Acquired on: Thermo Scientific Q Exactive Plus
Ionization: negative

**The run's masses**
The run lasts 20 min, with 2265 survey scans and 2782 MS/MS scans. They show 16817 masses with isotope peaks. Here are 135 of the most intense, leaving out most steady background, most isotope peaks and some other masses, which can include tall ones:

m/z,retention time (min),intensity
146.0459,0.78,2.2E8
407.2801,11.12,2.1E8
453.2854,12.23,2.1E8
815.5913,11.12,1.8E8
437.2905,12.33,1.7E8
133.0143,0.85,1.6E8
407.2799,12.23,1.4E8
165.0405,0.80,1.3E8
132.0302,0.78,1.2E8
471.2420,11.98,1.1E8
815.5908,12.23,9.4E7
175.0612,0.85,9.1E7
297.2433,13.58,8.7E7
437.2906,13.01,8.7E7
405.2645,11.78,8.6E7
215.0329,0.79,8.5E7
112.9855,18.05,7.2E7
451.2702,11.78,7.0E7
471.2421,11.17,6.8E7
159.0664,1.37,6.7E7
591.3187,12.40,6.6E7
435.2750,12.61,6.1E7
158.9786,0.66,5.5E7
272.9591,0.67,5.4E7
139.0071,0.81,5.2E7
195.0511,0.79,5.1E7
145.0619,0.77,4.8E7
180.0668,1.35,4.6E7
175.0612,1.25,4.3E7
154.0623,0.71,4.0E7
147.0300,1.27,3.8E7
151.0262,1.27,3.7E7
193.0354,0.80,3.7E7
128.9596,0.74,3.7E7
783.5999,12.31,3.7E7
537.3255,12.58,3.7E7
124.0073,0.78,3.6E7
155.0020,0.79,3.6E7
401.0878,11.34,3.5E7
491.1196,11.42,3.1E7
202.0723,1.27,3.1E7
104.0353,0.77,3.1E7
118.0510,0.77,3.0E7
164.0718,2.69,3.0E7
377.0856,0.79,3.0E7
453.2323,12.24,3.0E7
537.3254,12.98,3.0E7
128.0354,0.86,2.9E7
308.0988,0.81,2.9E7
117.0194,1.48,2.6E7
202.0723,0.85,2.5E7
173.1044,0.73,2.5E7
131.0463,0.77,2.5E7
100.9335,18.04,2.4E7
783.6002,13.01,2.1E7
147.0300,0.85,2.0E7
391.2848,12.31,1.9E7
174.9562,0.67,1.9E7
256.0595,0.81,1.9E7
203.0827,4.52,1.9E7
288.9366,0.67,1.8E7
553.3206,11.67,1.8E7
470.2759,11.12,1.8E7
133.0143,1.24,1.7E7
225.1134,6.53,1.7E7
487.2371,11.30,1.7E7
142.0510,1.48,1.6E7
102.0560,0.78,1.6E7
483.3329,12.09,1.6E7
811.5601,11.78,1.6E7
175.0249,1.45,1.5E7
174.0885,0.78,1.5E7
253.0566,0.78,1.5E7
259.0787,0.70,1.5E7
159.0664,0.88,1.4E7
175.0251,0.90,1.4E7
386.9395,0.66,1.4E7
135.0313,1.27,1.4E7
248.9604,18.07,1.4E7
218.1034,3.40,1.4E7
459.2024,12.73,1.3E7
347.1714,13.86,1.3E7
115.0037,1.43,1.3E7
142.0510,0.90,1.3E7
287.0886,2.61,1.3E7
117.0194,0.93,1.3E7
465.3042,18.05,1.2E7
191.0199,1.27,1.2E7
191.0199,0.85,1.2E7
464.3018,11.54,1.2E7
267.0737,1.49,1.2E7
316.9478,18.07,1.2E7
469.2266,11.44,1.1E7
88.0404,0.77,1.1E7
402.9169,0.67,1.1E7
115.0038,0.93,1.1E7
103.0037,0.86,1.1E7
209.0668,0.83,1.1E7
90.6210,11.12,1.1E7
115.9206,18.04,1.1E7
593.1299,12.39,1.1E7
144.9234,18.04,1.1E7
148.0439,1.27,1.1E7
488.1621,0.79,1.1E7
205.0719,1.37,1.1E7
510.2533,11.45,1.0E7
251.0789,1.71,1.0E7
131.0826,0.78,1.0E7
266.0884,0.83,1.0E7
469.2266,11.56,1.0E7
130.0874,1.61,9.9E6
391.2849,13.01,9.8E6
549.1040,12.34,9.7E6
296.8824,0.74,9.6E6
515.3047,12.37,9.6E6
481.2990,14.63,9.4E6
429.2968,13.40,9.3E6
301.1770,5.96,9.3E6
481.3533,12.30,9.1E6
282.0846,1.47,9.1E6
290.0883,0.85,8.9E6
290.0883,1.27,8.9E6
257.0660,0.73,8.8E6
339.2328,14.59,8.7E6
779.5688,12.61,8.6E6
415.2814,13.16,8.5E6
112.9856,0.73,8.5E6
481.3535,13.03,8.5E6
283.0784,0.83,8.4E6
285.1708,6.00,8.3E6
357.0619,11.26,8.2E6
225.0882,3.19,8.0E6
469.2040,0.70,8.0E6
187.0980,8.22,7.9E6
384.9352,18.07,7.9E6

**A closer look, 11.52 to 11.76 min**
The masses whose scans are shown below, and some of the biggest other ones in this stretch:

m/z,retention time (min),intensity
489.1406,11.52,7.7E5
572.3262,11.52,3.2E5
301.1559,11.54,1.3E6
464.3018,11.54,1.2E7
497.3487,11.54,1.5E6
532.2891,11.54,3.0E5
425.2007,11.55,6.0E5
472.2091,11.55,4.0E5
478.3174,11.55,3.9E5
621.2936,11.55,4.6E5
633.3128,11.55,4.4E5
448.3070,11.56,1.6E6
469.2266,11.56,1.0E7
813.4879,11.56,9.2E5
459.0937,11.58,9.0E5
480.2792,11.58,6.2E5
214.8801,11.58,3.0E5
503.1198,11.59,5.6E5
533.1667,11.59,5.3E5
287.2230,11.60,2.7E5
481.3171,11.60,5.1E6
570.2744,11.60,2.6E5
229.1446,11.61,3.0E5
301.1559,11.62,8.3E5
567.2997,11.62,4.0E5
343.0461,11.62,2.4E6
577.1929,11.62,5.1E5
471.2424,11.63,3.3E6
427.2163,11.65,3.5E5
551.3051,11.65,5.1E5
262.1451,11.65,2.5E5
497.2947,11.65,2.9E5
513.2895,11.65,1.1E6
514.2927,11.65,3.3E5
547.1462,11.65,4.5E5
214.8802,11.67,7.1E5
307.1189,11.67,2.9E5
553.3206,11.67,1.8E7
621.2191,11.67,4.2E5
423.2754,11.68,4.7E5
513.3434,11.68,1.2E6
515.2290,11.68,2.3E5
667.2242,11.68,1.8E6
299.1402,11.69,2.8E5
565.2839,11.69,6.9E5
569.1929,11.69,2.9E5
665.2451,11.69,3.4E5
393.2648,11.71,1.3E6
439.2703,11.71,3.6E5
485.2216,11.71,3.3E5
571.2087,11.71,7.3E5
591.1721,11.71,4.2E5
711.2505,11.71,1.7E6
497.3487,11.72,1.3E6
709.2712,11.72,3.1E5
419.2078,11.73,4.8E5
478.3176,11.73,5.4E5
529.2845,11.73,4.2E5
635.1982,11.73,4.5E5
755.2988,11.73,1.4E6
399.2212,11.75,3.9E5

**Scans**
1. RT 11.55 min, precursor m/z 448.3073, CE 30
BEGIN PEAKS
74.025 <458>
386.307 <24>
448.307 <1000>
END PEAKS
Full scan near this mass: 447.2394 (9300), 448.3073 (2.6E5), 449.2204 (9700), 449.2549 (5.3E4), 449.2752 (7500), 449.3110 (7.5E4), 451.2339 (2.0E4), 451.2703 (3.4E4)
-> Glycoursodeoxycholic acid, CC(CCC(=O)NCC(=O)O)C1CCC2C3C(O)CC4CC(O)CCC4(C)C3CCC12C or a close isomer (C26H43NO5, [M-H]-). Confidence 0.95. Likely class: Steroids and steroid derivatives.
Peak formulas, by exact mass:
- 74.025 = C2H4NO2-
- 386.307 = C25H40NO2- (loss of CH2O3)
- 448.307 = C26H42NO5- precursor

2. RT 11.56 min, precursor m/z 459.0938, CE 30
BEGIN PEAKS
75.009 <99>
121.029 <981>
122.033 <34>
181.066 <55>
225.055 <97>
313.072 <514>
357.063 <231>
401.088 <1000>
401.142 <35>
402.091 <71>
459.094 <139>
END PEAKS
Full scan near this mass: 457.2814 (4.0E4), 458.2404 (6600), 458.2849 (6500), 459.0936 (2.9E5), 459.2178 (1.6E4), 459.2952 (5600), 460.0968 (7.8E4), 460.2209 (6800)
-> Ion C22H19O11-, likely [M-H]- of C22H20O11; structure open. Confidence 0.92.
Peak formulas, by exact mass:
- 75.009 = C2H3O3-
- 121.029 = C7H5O2-
- 181.066 = C13H9O-
- 225.055 = C14H9O3-
- 313.072 = C17H13O6-
- 401.088 = C20H17O9- (loss of C2H2O2)
- 459.094 = C22H19O11- precursor

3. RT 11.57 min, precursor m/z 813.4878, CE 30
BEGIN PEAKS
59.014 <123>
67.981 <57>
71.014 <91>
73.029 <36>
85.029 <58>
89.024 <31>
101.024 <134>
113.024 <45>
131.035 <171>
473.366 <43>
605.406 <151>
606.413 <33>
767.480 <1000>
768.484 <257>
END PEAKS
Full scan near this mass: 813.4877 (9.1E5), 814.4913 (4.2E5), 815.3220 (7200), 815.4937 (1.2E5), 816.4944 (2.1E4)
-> Mass differences fit CH2O2 to 767.480. Formula: undetermined. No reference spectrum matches.

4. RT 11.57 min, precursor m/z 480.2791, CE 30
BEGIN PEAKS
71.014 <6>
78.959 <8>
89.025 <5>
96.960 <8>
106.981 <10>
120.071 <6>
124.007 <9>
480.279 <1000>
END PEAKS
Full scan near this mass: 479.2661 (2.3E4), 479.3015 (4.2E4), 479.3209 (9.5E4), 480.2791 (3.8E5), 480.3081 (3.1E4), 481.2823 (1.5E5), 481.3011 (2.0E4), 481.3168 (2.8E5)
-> [M-H]- of C26H43NO5S; a weak lead is CC(CCC(=O)NCCS(=O)(=O)O)C1CCC2C3CC=C4CC(O)CCC4(C)C3CCC12C or something close to it. This scan alone may not settle the call. Confidence 0.69.
Peak formulas, by exact mass:
- 71.014 = C3H3O2-
- 89.025 = C3H5O3-
- 96.960 = HO4S-
- 106.981 = C2H3O3S-
- 124.007 = C2H6NO3S-
- 480.279 = C26H42NO5S- precursor
Ranked candidates for C26H43NO5S [M-H]-:
- CC(CCC(=O)NCCS(=O)(=O)O)C1CCC2C3CC=C4CC(O)CCC4(C)C3CCC12C (30%)
- CC(CCC(=O)NCCS(=O)(=O)O)C1CCC2=C3CCC4CC(O)CCC4(C)C3CCC21C (3%)
- other (67%)

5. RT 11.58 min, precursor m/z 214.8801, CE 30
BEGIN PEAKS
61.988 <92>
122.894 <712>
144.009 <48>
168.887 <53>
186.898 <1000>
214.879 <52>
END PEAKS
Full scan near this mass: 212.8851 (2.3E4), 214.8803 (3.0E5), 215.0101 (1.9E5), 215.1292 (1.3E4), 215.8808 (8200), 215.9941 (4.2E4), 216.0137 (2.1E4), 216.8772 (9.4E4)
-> Likely inorganic or metal-containing ion. Confidence 0.80.

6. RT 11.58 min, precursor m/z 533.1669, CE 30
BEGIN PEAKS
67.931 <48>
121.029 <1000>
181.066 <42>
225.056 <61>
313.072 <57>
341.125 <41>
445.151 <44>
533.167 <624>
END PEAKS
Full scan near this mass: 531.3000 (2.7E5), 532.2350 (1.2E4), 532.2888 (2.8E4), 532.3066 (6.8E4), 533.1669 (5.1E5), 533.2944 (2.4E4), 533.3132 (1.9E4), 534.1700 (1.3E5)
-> Ion formula C26H29O12-; adduct and structure open. Confidence 1.00.
Peak formulas, by exact mass:
- 121.029 = C7H5O2-
- 181.066 = C13H9O-
- 225.056 = C14H9O3-
- 313.072 = C17H13O6-
- 341.125 = C16H21O8-
- 445.151 = C23H25O9- (loss of C3H4O3)
- 533.167 = C26H29O12- precursor

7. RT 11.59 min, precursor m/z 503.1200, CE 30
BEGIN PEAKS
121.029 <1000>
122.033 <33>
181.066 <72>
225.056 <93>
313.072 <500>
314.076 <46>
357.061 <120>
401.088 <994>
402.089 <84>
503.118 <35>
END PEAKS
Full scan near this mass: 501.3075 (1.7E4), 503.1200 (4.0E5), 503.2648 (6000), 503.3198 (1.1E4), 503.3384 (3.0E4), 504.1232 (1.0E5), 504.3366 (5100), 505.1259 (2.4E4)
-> Ion formula C24H23O12-; adduct and structure open. Confidence 0.97.
Peak formulas, by exact mass:
- 121.029 = C7H5O2-
- 181.066 = C13H9O-
- 225.056 = C14H9O3-
- 313.072 = C17H13O6-
- 357.061 = C18H13O8-
- 401.088 = C20H17O9-
- 503.118 = C24H23O12- precursor

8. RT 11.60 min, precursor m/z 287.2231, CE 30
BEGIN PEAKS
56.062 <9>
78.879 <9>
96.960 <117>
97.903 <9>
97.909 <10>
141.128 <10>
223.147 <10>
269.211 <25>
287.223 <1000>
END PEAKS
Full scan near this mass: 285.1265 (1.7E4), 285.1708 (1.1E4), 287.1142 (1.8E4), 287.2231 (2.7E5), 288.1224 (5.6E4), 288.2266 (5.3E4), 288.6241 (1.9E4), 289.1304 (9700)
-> Tentative composition C16H31O4-.

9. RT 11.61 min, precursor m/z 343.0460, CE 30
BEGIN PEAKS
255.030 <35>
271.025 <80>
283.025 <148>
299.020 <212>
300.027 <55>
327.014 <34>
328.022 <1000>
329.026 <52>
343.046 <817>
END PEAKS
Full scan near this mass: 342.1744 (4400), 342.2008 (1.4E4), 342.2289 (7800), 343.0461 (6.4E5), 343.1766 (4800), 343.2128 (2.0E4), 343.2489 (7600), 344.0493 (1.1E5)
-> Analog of 3-O-methylquercetin (COc1c(-c2ccc(O)c(O)c2)oc2cc(O)cc(O)c2c1=O); mass difference +27.9949, +CO. Ion C17H11O8-, neutral C17H12O8. The formula is firmer than the structure.

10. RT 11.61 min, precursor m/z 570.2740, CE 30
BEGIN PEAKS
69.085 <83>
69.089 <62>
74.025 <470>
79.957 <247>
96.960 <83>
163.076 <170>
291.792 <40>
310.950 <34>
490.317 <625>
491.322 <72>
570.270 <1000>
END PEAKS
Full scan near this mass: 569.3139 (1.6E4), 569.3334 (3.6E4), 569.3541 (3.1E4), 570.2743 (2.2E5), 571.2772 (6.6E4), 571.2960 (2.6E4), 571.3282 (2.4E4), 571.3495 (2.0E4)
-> Mass differences fit SO3 to 490.317. Ranked ion formulas (unconfirmed): C28H44NO9S- 0.13. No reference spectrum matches.

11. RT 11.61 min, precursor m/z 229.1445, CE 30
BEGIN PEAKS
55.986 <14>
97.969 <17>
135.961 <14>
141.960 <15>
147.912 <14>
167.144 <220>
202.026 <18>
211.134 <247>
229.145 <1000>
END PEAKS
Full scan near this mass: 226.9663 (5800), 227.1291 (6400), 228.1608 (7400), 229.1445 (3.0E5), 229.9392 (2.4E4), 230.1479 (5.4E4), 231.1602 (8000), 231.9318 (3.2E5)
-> Ion C12H21O4-, likely [M-H]- of C12H22O4; structure open. Confidence 0.95.
Peak formulas, by exact mass:
- 167.144 = C11H19O- (loss of CH2O3)
- 211.134 = C12H19O3- (loss of H2O)
- 229.145 = C12H21O4- precursor
Ranked candidates for C12H22O4 [M-H]-:
- Dodecanedioic acid, O=C(O)CCCCCCCCCCC(=O)O (16%)
- other (84%)

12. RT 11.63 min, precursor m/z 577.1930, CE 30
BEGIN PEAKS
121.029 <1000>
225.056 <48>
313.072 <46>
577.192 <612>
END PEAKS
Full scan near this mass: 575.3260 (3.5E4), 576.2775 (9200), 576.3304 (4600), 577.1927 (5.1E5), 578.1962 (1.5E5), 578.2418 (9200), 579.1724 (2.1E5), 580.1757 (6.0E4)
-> Tentative composition C28H33O13-. Confidence 0.67.
Peak formulas, by exact mass:
- 121.029 = C7H5O2-
- 225.056 = C14H9O3-
- 313.072 = C17H13O6-
- 577.192 = C28H33O13- precursor

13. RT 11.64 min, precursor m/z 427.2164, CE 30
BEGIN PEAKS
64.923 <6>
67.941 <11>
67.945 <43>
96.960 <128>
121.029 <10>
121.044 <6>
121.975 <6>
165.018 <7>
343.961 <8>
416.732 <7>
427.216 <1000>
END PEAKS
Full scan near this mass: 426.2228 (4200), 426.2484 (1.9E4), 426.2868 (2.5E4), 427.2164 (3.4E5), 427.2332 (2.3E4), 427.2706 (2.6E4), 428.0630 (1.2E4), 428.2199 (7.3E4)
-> Tentative composition C22H35O6S-. Confidence 0.53.
Peak formulas, by exact mass:
- 96.960 = HO4S-
- 121.029 = C7H5O2-
- 427.216 = C22H35O6S- precursor

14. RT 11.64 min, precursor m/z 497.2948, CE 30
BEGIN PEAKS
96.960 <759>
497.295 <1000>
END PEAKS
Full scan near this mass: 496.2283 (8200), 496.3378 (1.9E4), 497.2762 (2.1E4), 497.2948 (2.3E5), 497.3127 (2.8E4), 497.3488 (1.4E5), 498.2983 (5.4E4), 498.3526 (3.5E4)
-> Tentative composition C27H45O6S-. Confidence 0.62. Likely class: Steroids and steroid derivatives.
Peak formulas, by exact mass:
- 96.960 = HO4S-
- 497.295 = C27H45O6S- precursor
Ranked candidates for C27H46O6S [M-H]-:
- CC(C)C(CCC(C)C1CCC2C3C(O)CC4CC(=O)CCC4(C)C3CCC12C)OS(=O)(=O)O (in silico) (10%)
- CC(C)CCCC(CO)C1CCC2C3CC=C4C(O)C(OS(=O)(=O)O)CCC4(C)C3CCC12C (4%)
- other (86%)

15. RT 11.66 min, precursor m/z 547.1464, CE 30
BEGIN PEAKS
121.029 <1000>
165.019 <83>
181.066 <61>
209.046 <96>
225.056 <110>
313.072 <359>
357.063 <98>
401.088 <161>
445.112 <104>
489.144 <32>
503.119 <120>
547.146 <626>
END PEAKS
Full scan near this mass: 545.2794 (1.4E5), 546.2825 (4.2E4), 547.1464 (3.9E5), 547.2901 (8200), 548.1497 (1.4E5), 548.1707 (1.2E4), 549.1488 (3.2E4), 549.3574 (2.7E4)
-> Ion C26H27O13-, likely [M-H]- of C26H28O13; structure open. Confidence 0.86.
Peak formulas, by exact mass:
- 121.029 = C7H5O2-
- 165.019 = C8H5O4-
- 181.066 = C13H9O-
- 209.046 = C10H9O5-
- 225.056 = C14H9O3-
- 313.072 = C17H13O6-
- 357.063 = C18H13O8-
- 401.088 = C20H17O9-
- 445.112 = C22H21O10-
- 503.119 = C24H23O12- (loss of C2H4O)
- 547.146 = C26H27O13- precursor

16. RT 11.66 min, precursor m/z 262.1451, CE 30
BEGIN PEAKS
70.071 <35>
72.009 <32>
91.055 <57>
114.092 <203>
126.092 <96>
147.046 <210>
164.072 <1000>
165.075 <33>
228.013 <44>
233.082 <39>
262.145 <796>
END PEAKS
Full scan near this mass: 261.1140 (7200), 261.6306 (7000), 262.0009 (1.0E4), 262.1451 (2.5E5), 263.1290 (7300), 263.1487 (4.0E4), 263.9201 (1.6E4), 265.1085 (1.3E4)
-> Ion formula C15H20NO3-; adduct and structure open. Confidence 1.00.
Peak formulas, by exact mass:
- 91.055 = C7H7-
- 114.092 = C6H12NO-
- 126.092 = C7H12NO-
- 147.046 = C9H7O2-
- 164.072 = C9H10NO2- (loss of C6H10O)
- 262.145 = C15H20NO3- precursor

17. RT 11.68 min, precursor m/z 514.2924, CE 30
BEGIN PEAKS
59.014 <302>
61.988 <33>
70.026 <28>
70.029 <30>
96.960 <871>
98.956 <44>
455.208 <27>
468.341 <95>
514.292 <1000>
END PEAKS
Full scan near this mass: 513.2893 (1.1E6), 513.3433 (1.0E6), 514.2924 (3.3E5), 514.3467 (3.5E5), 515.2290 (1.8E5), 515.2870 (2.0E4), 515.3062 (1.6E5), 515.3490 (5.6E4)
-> Ion C27H45O7S-, likely [M-H]- of C27H46O7S; structure open. The selected precursor is its M+1 isotope peak. Confidence 0.85. The spectrum may be mixed.

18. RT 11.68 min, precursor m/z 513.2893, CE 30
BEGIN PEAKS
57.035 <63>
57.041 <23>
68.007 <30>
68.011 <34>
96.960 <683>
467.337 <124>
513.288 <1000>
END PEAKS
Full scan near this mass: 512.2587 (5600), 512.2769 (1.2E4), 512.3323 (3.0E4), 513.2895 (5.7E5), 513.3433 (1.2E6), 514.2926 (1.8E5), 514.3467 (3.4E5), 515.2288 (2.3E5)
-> Ion C27H45O7S-, likely [M-H]- of C27H46O7S; structure open. Confidence 0.89. Likely class: Steroids and steroid derivatives. This scan alone may not settle the call. The spectrum may be mixed.
Peak formulas, by exact mass:
- 57.035 = C3H5O-
- 96.960 = HO4S-
- 513.288 = C27H45O7S- precursor
Ranked candidates for C27H46O7S [M-H]-:
- CC(C)CCCC(C)C1CCC2C3=CC(OS(=O)(=O)O)C4(O)CC(O)CCC4(C)C3(O)CCC21C (12%)
- eurysterol A sulfonic acid, CC(C)CCCC(C)C1CCC2C1(C)CCC1C23CC(O)C2(O)CC(OS(=O)(=O)O)CCC12CO3 (8%)
- CC(C)CC(O)CC(C)C1CCC2C3CC4OC45C(O)C(OS(=O)(=O)O)CCC5(C)C3CCC12C (3%)
- other (77%)

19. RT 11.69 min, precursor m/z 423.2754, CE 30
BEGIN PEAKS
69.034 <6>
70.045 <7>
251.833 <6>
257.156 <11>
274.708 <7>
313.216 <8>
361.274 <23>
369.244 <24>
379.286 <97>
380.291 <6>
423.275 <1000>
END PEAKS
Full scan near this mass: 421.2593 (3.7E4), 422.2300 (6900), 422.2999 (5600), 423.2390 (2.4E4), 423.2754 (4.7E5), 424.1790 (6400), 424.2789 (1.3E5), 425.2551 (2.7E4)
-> Ion formula C24H39O6-; adduct and structure open. Confidence 1.00. Likely class: Steroids and steroid derivatives.
Peak formulas, by exact mass:
- 69.034 = C4H5O-
- 361.274 = C23H37O3- (loss of CH2O3)
- 369.244 = C24H33O3- (loss of 3 H2O)
- 379.286 = C23H39O4- (loss of CO2)
- 423.275 = C24H39O6- precursor

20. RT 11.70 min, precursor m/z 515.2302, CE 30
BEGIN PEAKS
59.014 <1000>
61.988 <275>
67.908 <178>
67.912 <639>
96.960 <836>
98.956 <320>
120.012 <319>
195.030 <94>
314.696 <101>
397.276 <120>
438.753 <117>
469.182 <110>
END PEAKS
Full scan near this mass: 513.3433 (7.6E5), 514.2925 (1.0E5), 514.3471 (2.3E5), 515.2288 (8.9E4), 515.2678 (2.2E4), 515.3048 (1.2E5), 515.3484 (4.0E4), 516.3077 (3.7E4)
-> Ion formula C28H35O9-; adduct and structure open. This scan alone may not settle the call. The spectrum may be mixed.

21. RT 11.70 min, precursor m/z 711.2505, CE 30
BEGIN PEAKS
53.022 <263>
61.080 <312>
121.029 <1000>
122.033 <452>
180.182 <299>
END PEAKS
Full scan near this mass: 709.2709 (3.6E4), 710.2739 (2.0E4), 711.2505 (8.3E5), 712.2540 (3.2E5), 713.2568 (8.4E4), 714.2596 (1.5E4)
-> Tentative composition C33H43O17-. This scan alone may not settle the call.

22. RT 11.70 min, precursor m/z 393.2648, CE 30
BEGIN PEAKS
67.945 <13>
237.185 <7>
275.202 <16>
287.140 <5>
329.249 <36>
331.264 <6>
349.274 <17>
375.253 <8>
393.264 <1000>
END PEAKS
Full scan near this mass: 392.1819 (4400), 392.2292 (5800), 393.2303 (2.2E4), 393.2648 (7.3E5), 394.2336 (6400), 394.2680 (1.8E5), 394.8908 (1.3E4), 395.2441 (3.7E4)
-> Ion formula C23H37O5-; adduct and structure open. Confidence 1.00. Likely class: Steroids and steroid derivatives.
Peak formulas, by exact mass:
- 237.185 = C15H25O2-
- 275.202 = C18H27O2-
- 329.249 = C22H33O2- (loss of CH2O2 + H2O)
- 331.264 = C22H35O2- (loss of CH2O3)
- 349.274 = C22H37O3- (loss of CO2)
- 375.253 = C23H35O4- (loss of H2O)
- 393.264 = C23H37O5- precursor

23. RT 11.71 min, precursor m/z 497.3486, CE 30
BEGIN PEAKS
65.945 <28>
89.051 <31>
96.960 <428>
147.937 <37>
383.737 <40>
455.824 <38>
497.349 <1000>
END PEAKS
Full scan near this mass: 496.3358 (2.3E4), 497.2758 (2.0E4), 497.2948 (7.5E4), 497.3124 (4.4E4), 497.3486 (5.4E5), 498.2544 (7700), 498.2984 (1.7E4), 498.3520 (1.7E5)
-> Tentative composition C28H49O7-. This scan alone may not settle the call.

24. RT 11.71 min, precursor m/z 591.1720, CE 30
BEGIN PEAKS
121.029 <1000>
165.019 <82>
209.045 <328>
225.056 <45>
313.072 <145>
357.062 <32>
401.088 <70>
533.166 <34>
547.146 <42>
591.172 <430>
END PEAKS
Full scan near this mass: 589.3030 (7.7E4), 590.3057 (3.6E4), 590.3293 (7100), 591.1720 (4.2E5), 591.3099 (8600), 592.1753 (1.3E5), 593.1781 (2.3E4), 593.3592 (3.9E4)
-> Ion C28H31O14-, likely [M-H]- of C28H32O14; structure open. Confidence 0.91.
Peak formulas, by exact mass:
- 121.029 = C7H5O2-
- 165.019 = C8H5O4-
- 209.045 = C10H9O5-
- 225.056 = C14H9O3-
- 313.072 = C17H13O6-
- 401.088 = C20H17O9-
- 547.146 = C26H27O13- (loss of C2H4O)
- 591.172 = C28H31O14- precursor

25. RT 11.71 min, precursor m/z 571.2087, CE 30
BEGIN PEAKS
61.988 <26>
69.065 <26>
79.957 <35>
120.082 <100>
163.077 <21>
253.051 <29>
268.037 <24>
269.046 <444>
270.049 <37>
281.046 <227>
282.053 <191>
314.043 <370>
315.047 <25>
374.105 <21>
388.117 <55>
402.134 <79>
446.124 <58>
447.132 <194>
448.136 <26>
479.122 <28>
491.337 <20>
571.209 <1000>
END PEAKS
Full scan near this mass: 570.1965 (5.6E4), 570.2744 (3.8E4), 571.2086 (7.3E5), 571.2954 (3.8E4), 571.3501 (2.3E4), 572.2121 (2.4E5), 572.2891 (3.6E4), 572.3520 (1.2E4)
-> Ranked ion formulas (unconfirmed): C24H35N4O10S- 0.20. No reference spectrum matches.

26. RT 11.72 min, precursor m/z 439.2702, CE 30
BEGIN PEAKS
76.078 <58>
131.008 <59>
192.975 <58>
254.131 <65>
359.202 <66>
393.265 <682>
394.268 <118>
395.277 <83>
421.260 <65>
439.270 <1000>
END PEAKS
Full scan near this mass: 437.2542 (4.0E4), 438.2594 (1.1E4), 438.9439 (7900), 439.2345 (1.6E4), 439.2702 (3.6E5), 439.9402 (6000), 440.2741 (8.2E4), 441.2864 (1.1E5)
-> Ion formula C24H39O7-; adduct and structure open. This scan alone may not settle the call. Confidence 0.98.
Peak formulas, by exact mass:
- 393.265 = C23H37O5- (loss of CH2O2)
- 421.260 = C24H37O6- (loss of H2O)
- 439.270 = C24H39O7- precursor

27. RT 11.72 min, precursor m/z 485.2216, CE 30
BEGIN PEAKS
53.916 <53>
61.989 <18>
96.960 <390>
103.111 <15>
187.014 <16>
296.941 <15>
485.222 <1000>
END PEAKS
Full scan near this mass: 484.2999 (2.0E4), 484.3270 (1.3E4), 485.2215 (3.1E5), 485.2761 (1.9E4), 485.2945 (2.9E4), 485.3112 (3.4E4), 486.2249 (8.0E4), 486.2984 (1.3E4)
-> Ion C24H37O8S-, likely [M-H]- of C24H38O8S; structure open. Confidence 0.72. Likely class: Steroids and steroid derivatives. This scan alone may not settle the call.
Peak formulas, by exact mass:
- 96.960 = HO4S-
- 485.222 = C24H37O8S- precursor
Ranked candidates for C24H38O8S [M-H]-:
- CC(CCC(=O)O)C1CCC2C3C(OS(=O)(=O)O)CC4CC(=O)CCC4(C)C3CC(O)C12C (13%)
- CC(CCC(=O)O)C1CCC2C3C(O)C=C4CC(OS(=O)(=O)O)CCC4(C)C3CC(O)C12C (in silico) (4%)
- other (83%)

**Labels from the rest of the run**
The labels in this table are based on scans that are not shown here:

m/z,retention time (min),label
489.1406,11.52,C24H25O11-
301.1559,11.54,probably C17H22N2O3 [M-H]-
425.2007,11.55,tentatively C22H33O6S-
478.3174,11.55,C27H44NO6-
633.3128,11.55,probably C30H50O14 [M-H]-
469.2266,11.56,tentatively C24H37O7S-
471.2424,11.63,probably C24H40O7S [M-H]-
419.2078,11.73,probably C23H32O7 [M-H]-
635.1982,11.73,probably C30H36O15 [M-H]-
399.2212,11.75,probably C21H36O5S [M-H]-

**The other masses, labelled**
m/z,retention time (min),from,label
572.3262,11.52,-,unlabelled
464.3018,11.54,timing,probably [M+HCOO]- of the molecule that gives 478.3174 (C25H41NO4)
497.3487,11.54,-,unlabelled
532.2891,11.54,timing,probably [M+CF3COO]- of the molecule that gives 478.3174 (C25H41NO4)
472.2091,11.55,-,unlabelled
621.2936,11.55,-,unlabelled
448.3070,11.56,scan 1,"Glycoursodeoxycholic acid or an isomer, C26H43NO5 [M-H]-"
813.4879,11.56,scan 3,unlabelled
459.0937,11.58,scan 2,probably C22H20O11 [M-H]-
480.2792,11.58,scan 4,"tentatively CC(CCC(=O)NCCS(=O)(=O)O)C1CCC2C3CC=C4CC(O)CCC4(C)C3CCC12C or an isomer, C26H43NO5S [M-H]-"
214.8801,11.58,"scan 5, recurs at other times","probably an inorganic or metal-containing ion (perhaps background, or a peak's tail)"
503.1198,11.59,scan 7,C24H23O12-
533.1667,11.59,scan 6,C26H29O12-
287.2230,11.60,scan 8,tentatively C16H31O4-
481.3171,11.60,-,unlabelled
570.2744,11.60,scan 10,unlabelled
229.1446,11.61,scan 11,probably C12H22O4 [M-H]-
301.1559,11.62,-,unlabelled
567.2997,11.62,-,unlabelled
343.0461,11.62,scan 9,C17H11O8-
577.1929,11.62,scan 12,tentatively C28H33O13-
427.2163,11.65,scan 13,tentatively C22H35O6S-
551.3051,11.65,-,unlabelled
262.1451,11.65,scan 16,C15H20NO3-
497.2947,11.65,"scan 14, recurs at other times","tentatively C27H45O6S- (perhaps background, or a peak's tail)"
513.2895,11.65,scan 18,probably C27H46O7S [M-H]- (the spectrum may be mixed)
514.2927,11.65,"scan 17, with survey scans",probably an isotope peak of 513.2895
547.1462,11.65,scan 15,probably C26H28O13 [M-H]-
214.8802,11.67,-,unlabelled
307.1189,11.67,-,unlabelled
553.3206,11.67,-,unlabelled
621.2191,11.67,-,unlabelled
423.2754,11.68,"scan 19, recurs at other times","C24H39O6- (perhaps background, or a peak's tail)"
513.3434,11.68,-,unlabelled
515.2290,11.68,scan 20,probably C28H35O9- (the spectrum may be mixed)
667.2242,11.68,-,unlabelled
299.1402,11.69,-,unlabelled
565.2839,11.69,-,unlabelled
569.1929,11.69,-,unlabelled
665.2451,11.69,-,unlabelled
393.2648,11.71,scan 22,C23H37O5-
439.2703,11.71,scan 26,probably C24H39O7-
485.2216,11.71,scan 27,probably C24H38O8S [M-H]-
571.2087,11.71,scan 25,unlabelled
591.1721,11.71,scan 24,probably C28H32O14 [M-H]-
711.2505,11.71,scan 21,tentatively C33H43O17-
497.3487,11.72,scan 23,tentatively C28H49O7-
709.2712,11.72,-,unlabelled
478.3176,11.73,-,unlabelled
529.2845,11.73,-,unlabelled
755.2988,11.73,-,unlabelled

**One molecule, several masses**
- At 11.55 min, 3 masses probably come from one molecule, C25H41NO4: 478.3174 [M+CH3COO]-, 464.3018 [M+HCOO]- and 532.2891 [M+CF3COO]-.